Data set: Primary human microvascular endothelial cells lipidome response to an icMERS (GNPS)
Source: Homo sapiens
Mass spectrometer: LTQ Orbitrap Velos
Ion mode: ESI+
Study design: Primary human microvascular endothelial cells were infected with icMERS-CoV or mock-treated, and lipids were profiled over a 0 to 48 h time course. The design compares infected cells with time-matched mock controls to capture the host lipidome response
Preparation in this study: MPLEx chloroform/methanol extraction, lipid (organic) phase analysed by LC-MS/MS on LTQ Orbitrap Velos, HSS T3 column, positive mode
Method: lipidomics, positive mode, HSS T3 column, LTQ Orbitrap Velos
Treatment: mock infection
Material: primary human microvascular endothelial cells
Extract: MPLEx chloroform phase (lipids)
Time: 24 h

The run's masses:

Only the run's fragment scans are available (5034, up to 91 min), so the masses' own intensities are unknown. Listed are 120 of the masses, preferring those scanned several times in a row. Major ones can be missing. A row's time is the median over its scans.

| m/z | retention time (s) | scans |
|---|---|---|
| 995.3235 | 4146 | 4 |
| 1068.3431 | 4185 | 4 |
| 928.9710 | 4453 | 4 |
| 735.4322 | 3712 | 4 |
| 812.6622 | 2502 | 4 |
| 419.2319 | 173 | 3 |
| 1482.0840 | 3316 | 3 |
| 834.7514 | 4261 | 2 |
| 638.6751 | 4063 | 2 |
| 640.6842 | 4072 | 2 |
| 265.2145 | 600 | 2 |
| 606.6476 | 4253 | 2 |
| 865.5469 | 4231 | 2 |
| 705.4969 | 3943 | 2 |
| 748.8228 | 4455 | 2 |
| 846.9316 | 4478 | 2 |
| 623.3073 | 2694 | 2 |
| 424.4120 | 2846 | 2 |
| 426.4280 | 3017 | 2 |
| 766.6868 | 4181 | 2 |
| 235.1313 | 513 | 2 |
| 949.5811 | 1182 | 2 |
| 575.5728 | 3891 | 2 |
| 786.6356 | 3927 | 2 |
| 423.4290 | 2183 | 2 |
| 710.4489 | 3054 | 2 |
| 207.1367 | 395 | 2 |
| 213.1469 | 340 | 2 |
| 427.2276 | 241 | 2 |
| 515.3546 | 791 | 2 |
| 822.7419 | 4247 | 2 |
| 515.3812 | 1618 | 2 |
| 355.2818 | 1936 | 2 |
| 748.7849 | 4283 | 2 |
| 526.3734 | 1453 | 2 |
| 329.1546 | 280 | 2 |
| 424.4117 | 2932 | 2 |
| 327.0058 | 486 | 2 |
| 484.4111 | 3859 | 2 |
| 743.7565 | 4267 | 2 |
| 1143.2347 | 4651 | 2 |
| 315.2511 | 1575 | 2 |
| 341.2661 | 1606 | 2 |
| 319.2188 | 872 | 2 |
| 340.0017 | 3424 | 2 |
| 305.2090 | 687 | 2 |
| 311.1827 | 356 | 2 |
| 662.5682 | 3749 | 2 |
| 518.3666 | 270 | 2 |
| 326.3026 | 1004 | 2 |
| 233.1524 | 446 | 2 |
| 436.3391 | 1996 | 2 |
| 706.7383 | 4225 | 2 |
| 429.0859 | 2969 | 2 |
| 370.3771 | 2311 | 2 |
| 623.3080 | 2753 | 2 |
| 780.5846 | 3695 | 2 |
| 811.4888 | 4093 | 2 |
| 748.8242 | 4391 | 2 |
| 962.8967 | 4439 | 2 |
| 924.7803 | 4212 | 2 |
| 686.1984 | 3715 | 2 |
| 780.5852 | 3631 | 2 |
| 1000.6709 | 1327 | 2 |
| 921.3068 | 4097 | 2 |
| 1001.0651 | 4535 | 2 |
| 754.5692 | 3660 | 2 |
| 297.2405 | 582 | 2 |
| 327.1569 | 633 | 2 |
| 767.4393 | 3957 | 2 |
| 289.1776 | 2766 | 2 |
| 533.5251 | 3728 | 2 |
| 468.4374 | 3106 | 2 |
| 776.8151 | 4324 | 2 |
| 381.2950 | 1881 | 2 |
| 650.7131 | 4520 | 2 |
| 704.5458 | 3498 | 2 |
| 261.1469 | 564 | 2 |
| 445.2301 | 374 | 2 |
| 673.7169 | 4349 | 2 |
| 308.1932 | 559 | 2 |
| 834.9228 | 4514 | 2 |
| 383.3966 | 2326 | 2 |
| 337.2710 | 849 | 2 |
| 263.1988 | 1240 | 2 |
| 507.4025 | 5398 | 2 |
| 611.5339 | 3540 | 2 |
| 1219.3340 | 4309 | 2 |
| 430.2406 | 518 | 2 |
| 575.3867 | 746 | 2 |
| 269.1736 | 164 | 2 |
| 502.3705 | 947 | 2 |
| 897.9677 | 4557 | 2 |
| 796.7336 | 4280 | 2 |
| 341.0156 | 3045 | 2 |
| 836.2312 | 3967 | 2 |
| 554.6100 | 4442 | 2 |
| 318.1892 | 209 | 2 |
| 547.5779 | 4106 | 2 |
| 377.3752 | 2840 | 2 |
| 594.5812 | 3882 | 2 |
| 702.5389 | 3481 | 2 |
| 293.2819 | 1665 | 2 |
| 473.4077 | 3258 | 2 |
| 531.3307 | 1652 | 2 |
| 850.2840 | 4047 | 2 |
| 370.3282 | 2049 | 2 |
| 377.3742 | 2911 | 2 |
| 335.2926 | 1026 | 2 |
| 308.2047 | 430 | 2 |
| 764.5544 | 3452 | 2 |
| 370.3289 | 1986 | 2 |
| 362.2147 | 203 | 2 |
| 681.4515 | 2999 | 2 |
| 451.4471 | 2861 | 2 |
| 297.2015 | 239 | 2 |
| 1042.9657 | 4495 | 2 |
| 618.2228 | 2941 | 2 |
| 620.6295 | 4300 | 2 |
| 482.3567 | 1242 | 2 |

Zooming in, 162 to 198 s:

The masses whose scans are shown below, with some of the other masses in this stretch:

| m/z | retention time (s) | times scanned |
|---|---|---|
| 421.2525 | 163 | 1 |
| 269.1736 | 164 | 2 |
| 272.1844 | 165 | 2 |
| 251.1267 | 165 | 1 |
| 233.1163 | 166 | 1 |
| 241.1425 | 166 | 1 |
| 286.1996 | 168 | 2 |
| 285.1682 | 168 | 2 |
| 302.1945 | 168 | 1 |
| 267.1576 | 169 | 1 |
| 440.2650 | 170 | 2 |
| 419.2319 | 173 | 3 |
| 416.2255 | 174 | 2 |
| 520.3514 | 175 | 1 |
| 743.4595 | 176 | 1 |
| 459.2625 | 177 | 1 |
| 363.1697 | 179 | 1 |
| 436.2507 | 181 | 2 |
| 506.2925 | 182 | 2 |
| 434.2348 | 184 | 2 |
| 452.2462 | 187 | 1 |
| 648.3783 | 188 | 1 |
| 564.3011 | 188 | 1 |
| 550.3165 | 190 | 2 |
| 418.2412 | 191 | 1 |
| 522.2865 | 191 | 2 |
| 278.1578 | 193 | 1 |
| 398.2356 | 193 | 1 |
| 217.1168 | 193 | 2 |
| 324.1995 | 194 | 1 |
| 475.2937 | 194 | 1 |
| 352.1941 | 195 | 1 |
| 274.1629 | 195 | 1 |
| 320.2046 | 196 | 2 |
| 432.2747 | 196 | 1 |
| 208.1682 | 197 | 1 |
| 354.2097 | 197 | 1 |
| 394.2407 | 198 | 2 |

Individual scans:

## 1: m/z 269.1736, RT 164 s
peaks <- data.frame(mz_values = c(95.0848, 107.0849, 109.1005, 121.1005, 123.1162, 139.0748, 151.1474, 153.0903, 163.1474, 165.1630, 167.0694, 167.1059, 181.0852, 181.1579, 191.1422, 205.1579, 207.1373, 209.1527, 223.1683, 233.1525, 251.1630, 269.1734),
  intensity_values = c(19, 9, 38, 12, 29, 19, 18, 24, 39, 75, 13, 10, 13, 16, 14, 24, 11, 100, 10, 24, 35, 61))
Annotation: Ion formula C15H25O4+; adduct and structure open.
Peaks: 95.0848 C7H11+ loss of C8H14O4; 107.0849 C8H11+ loss of C7H14O4; 109.1005 C8H13+ loss of C7H12O4; 121.1005 C9H13+ loss of C6H12O4; 123.1162 C9H15+ loss of C6H10O4; 139.0748 C8H11O2+ loss of C7H14O2; 151.1474 C11H19+ loss of C4H6O4; 153.0903 C9H13O2+ loss of C6H12O2; 163.1474 C12H19+ loss of C3H6O4; 165.1630 C12H21+ loss of C3H4O4; 167.0694 C9H11O3+ loss of C6H14O; 167.1059 C10H15O2+ loss of C5H10O2; 181.0852 C10H13O3+ loss of C5H12O; 181.1579 C12H21O+ loss of C3H4O3; 191.1422 C13H19O+ loss of C2H6O3; 205.1579 C14H21O+ loss of CH2O2 + H2O; 207.1373 C13H19O2+ loss of C2H6O2; 209.1527 C13H21O2+ loss of C2H4O2; 223.1683 C14H23O2+ loss of CH2O2; 233.1525 C15H21O2+ loss of 2 H2O; 251.1630 C15H23O3+ loss of H2O; 269.1734 C15H25O4+ (precursor)

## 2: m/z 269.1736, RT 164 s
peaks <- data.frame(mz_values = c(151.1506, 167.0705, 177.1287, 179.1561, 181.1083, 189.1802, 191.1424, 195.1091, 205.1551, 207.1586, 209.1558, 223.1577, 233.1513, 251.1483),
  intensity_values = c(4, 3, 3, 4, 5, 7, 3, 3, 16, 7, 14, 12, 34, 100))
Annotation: Ion formula C15H25O4+; adduct and structure open. This scan alone may not settle the call. Much of the strong signal is not assigned to this ion.

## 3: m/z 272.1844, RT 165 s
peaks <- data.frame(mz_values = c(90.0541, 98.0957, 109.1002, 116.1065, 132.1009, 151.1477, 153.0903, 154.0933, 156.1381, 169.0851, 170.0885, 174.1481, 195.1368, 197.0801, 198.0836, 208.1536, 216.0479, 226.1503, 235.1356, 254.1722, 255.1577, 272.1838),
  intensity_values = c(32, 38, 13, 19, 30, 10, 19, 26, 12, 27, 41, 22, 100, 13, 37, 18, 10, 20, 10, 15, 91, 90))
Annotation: Ion formula C14H26NO4+; adduct and structure open.
Peaks: 109.1002 C8H13+ loss of C6H13NO4; 151.1477 C11H19+ loss of C3H7NO4; 153.0903 C9H13O2+ loss of C5H13NO2; 156.1381 C9H18NO+ loss of C5H8O3; 169.0851 C9H13O3+ loss of C5H13NO; 174.1481 C9H20NO2+ loss of C5H6O2; 195.1368 C12H19O2+ loss of C2H7NO2; 208.1536 C9H22NO4+ loss of C5H4; 255.1577 C14H23O4+ loss of NH3; 272.1838 C14H26NO4+ (precursor)

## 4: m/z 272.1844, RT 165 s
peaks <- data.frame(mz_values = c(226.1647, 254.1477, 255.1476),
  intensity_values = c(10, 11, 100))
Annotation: Ion formula C14H26NO4+; adduct and structure open. This scan alone may not settle the call.

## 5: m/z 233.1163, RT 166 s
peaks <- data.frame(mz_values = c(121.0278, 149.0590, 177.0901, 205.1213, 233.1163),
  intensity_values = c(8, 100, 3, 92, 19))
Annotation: Tentatively 5-(4-ethoxyphenyl)-3-methyl-5-oxopentanoic acid, CCOc1ccc(C(=O)CC(C)CC(=O)O)cc1 or a related isomer (C14H18O4, [M+H-H2O]+). Likely class: Organooxygen compounds.
Candidates for C14H18O4 [M+H-H2O]+, with the chance of each: 5-(4-ethoxyphenyl)-3-methyl-5-oxopentanoic acid, CCOc1ccc(C(=O)CC(C)CC(=O)O)cc1, p=0.30; other, p=0.70
Peaks: 121.0278 C7H5O2+ loss of C7H12O; 149.0590 C9H9O2+ loss of C5H8O; 205.1213 C13H17O2+ loss of CO; 233.1163 C14H17O3+ (precursor)

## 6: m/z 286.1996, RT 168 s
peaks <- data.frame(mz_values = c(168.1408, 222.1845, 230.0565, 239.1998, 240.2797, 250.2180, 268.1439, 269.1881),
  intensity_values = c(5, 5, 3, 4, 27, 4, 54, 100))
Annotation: Ion formula probably C15H28NO4+. This scan alone may not settle the call. Much of the strong signal is not assigned to this ion.

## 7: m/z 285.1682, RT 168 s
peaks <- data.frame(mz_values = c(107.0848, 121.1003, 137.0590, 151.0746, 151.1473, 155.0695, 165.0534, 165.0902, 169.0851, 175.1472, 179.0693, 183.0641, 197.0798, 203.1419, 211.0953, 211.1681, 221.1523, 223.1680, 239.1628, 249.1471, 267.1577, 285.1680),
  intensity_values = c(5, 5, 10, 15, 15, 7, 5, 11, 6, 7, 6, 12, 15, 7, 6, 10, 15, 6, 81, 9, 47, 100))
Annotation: Ion formula C15H25O5+; adduct and structure open.
Peaks: 107.0848 C8H11+ loss of C7H14O5; 121.1003 C9H13+ loss of C6H12O5; 137.0590 C8H9O2+ loss of C7H16O3; 151.0746 C9H11O2+ loss of C6H14O3; 151.1473 C11H19+ loss of C4H6O5; 155.0695 C8H11O3+ loss of C7H14O2; 165.0902 C10H13O2+ loss of C5H12O3; 169.0851 C9H13O3+ loss of C6H12O2; 175.1472 C13H19+ loss of C2H6O5; 183.0641 C9H11O4+ loss of C6H14O; 197.0798 C10H13O4+ loss of C5H12O; 203.1419 C14H19O+; 211.0953 C11H15O4+ loss of C4H10O; 211.1681 C13H23O2+ loss of C2H2O3; 221.1523 C14H21O2+ loss of CH2O2 + H2O; 223.1680 C14H23O2+ loss of CH2O3; 239.1628 C14H23O3+ loss of CH2O2; 249.1471 C15H21O3+ loss of 2 H2O; 267.1577 C15H23O4+ loss of H2O; 285.1680 C15H25O5+ (precursor)

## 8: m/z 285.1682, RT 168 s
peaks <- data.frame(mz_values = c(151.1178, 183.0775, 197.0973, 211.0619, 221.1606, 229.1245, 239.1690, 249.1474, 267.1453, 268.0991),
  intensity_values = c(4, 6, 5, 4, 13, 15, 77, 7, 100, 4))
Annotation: Ion formula C15H25O5+; adduct and structure open. This scan alone may not settle the call. Much of the strong signal is not assigned to this ion.

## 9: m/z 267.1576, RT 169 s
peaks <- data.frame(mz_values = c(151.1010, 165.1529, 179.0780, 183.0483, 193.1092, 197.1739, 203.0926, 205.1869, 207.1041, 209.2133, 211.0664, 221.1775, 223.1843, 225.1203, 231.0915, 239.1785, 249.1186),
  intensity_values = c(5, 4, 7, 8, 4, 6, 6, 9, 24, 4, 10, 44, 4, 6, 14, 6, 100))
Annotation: Ion formula probably C15H23O4+. This scan alone may not settle the call. Much of the strong signal is not assigned to this ion.

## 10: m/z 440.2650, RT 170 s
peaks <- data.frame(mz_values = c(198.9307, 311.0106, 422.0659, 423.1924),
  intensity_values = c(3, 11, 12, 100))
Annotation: Ion formula C20H42NO7S+; adduct and structure open. This scan alone may not settle the call. Much of the strong signal is not assigned to this ion.

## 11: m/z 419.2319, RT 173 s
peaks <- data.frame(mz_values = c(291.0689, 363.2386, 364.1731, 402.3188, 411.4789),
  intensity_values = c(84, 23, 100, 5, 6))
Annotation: Ion formula C24H36O4P+; adduct and structure open. This scan alone may not settle the call. Much of the strong signal is not assigned to this ion.

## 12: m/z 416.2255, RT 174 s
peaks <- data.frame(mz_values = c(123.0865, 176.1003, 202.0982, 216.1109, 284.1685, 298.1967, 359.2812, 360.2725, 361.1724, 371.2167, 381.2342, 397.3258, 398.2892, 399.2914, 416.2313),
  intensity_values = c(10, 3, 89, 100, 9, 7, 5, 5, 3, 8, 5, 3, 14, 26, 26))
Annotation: Ion formula C20H34NO8+; adduct and structure open. This scan alone may not settle the call. Much of the strong signal is not assigned to this ion.

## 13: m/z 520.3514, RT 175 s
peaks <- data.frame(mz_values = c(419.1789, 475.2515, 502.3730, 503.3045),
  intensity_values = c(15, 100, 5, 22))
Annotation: Ion formula probably C30H51NO4P+. This scan alone may not settle the call. Much of the strong signal is not assigned to this ion.

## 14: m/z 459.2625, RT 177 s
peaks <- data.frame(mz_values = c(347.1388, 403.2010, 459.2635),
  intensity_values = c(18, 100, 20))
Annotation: Ion formula probably C27H40O4P+.
Peaks: 347.1388 C19H24O4P+ loss of C8H16; 403.2010 C23H32O4P+ loss of C4H8; 459.2635 C27H40O4P+ (precursor)

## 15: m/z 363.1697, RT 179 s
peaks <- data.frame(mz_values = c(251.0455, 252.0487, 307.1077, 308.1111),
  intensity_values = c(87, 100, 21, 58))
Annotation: Likely formula C20H27O4P ([M+H]+, ion C20H28O4P+). Much of the strong signal is not assigned to this ion.

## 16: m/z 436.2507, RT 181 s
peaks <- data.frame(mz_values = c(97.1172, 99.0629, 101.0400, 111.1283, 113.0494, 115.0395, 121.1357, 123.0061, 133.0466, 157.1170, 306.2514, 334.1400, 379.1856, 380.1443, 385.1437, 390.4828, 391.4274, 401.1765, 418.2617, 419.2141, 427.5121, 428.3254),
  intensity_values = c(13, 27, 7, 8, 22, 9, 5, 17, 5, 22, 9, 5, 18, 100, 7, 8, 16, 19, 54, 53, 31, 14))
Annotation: Ion formula probably C20H38NO9+. This scan alone may not settle the call. Much of the strong signal is not assigned to this ion.

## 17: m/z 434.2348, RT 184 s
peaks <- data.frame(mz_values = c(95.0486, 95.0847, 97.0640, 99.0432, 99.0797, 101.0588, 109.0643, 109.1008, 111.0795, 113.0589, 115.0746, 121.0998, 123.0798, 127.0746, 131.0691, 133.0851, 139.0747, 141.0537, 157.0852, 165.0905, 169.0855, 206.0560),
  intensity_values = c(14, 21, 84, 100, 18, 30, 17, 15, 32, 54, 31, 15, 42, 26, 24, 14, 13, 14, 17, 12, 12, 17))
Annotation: Ion formula probably C20H36NO9+.
Peaks: 95.0486 C6H7O+; 95.0847 C7H11+; 97.0640 C6H9O+; 99.0432 C5H7O2+; 99.0797 C6H11O+; 101.0588 C5H9O2+; 109.0643 C7H9O+; 109.1008 C8H13+; 111.0795 C7H11O+; 113.0589 C6H9O2+; 115.0746 C6H11O2+; 121.0998 C9H13+; 123.0798 C8H11O+; 127.0746 C7H11O2+; 131.0691 C6H11O3+; 133.0851 C6H13O3+; 139.0747 C8H11O2+; 141.0537 C7H9O3+; 157.0852 C8H13O3+; 165.0905 C10H13O2+; 169.0855 C9H13O3+; 206.0560 C11H10O4+•

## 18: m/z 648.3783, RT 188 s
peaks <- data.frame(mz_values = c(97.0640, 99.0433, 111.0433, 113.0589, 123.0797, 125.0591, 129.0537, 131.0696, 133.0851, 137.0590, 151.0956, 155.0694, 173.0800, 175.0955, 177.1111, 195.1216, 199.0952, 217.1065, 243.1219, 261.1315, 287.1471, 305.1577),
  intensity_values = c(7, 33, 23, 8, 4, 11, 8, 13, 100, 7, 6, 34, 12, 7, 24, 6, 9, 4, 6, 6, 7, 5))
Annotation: Likely formula C28H54O15 ([M+NH4]+, ion C28H58NO15+).
Peaks: 97.0640 C6H9O+; 99.0433 C5H7O2+; 111.0433 C6H7O2+; 113.0589 C6H9O2+; 125.0591 C7H9O2+; 129.0537 C6H9O3+; 131.0696 C6H11O3+; 133.0851 C6H13O3+; 137.0590 C8H9O2+; 151.0956 C6H15O4+; 155.0694 C8H11O3+; 173.0800 C8H13O4+; 175.0955 C8H15O4+; 177.1111 C8H17O4+; 195.1216 C8H19O5+; 199.0952 C10H15O4+; 217.1065 C10H17O5+; 243.1219 C12H19O5+; 261.1315 C12H21O6+; 287.1471 C14H23O6+; 305.1577 C14H25O7+

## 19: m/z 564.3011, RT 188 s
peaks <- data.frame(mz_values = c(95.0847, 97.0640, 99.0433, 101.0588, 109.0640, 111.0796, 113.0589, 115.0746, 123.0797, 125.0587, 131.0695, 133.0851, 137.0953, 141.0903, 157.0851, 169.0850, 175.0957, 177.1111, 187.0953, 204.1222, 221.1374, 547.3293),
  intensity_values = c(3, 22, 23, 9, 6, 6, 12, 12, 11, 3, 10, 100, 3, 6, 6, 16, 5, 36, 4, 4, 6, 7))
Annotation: Small ions: 157.0851 C8H13O3+, 141.0903 C8H13O2+, 133.0851 C6H13O3+, 131.0695 C6H11O3+, 123.0797 C8H11O+, 115.0746 C6H11O2+, 113.0589 C6H9O2+, 111.0796 C7H11O+, 109.0640 C7H9O+, 99.0433 C5H7O2+, 97.0640 C6H9O+. Possible markers: 133.0851 (polyethylene glycol unit). Formula: undetermined. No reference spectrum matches.

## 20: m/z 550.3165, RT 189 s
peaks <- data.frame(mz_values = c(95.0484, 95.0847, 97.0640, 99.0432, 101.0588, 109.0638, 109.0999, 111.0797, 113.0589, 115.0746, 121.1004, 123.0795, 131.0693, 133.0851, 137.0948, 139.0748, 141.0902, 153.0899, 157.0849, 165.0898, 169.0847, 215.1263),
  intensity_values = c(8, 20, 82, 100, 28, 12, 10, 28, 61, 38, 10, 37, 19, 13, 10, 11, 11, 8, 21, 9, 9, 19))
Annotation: Small ions: 157.0849 C8H13O3+, 141.0902 C8H13O2+, 139.0748 C8H11O2+, 133.0851 C6H13O3+, 131.0693 C6H11O3+, 123.0795 C8H11O+, 121.1004 C9H13+, 115.0746 C6H11O2+, 113.0589 C6H9O2+, 111.0797 C7H11O+, 109.0999 C8H13+, 99.0432 C5H7O2+, 97.0640 C6H9O+, 95.0847 C7H11+, 95.0484 C6H7O+. Ranked ion formulas (unconfirmed): C26H48NO11+ 0.33. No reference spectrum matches.

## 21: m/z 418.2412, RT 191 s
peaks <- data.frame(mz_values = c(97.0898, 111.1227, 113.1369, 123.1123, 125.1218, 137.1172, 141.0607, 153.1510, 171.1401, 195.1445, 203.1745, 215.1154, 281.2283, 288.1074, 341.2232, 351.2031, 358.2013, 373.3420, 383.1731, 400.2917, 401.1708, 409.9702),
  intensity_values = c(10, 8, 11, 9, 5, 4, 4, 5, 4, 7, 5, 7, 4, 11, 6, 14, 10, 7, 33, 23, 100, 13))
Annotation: Ion formula C20H36NO8+; adduct and structure open. This scan alone may not settle the call. Much of the strong signal is not assigned to this ion.

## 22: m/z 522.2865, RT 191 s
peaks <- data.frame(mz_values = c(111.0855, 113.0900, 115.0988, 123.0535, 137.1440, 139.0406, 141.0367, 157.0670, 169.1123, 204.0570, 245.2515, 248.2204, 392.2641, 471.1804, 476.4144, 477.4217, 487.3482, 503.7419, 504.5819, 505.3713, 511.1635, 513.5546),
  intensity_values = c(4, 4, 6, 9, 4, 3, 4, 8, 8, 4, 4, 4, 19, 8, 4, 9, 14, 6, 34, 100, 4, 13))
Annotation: Ion formula probably C24H44NO11+. This scan alone may not settle the call. Much of the strong signal is not assigned to this ion.

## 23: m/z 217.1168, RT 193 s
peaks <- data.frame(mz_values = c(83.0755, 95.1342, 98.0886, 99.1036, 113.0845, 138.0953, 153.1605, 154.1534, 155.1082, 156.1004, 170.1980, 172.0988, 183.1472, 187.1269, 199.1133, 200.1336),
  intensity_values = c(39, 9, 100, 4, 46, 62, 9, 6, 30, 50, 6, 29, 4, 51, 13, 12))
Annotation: Ion formula C9H17N2O4+; adduct and structure open. This scan alone may not settle the call. Much of the strong signal is not assigned to this ion.

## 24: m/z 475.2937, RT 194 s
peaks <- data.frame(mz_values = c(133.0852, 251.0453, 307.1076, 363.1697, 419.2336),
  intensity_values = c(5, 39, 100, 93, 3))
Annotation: [M+H]+ of C28H43O4P; best candidate, uncertain: bis(2,4-ditert-butylphenyl) hydrogen phosphate, CC(C)(C)c1ccc(OP(=O)(O)Oc2ccc(C(C)(C)C)cc2C(C)(C)C)c(C(C)(C)C)c1. Likely class: Organic phosphoric acids and derivatives.
Candidates for C28H43O4P [M+H]+, with the chance of each: bis(2,4-ditert-butylphenyl) hydrogen phosphate, CC(C)(C)c1ccc(OP(=O)(O)Oc2ccc(C(C)(C)C)cc2C(C)(C)C)c(C(C)(C)C)c1, p=0.59; other, p=0.41
Peaks: 251.0453 C12H12O4P+; 307.1076 C16H20O4P+ loss of C12H24; 363.1697 C20H28O4P+ loss of C8H16

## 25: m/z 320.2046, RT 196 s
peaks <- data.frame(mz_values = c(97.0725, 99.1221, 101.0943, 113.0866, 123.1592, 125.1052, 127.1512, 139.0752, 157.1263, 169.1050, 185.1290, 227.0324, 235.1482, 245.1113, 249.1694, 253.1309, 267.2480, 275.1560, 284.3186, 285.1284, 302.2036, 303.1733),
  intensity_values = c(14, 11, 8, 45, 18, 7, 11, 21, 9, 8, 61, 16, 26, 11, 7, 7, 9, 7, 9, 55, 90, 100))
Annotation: Ion formula C15H30NO6+; adduct and structure open. This scan alone may not settle the call. Much of the strong signal is not assigned to this ion.

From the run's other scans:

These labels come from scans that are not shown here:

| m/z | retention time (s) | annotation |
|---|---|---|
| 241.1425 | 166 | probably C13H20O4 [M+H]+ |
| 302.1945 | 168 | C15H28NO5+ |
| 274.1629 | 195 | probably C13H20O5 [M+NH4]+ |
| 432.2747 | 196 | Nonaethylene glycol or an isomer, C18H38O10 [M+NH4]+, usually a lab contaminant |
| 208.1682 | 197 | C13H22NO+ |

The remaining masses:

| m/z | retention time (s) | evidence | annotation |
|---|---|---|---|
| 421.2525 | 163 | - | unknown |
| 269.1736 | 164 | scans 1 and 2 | C15H25O4+ |
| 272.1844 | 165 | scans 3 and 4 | C14H26NO4+ |
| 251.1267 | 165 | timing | probably [M+H]+ of the molecule that gives 233.1163 (C14H18O4) |
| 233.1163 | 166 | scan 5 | tentatively 5-(4-ethoxyphenyl)-3-methyl-5-oxopentanoic acid or an isomer, C14H18O4 [M+H-H2O]+ |
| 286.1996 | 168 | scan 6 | tentatively C15H28NO4+ (the spectrum may be mixed) |
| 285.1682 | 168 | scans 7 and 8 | C15H25O5+ |
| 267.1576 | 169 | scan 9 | tentatively C15H23O4+ (the spectrum may be mixed) |
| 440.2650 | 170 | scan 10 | probably C20H42NO7S+ (the spectrum may be mixed) |
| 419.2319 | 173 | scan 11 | probably C24H36O4P+ (the spectrum may be mixed) |
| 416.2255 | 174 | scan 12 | probably C20H34NO8+ (the spectrum may be mixed) |
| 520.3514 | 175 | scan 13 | tentatively C30H51NO4P+ (the spectrum may be mixed) |
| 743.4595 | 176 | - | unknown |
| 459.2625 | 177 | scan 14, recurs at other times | tentatively C27H40O4P+ (perhaps background, or a peak's tail) |
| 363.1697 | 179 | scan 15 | probably C20H27O4P [M+H]+ (the spectrum may be mixed) |
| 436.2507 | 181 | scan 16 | tentatively C20H38NO9+ (the spectrum may be mixed) |
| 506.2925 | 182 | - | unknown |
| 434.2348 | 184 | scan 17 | tentatively C20H36NO9+ |
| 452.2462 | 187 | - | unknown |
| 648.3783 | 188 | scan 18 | probably C28H54O15 [M+NH4]+ |
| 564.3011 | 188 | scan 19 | unknown |
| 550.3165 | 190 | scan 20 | unknown |
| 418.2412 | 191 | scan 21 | probably C20H36NO8+ (the spectrum may be mixed) |
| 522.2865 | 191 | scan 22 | tentatively C24H44NO11+ (the spectrum may be mixed) |
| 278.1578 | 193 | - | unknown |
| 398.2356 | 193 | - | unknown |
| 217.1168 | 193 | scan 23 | probably C9H17N2O4+ (the spectrum may be mixed) |
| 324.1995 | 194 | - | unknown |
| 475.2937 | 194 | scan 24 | tentatively bis(2,4-ditert-butylphenyl) hydrogen phosphate, C28H43O4P [M+H]+, usually a lab contaminant |
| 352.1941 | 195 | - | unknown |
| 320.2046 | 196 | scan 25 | probably C15H30NO6+ (the spectrum may be mixed) |
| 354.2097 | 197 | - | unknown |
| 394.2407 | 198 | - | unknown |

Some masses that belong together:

- At 166 s, 2 masses probably come from one molecule, tentatively 5-(4-ethoxyphenyl)-3-methyl-5-oxopentanoic acid or an isomer (C14H18O4): 233.1163 [M+H-H2O]+ and 251.1267 [M+H]+.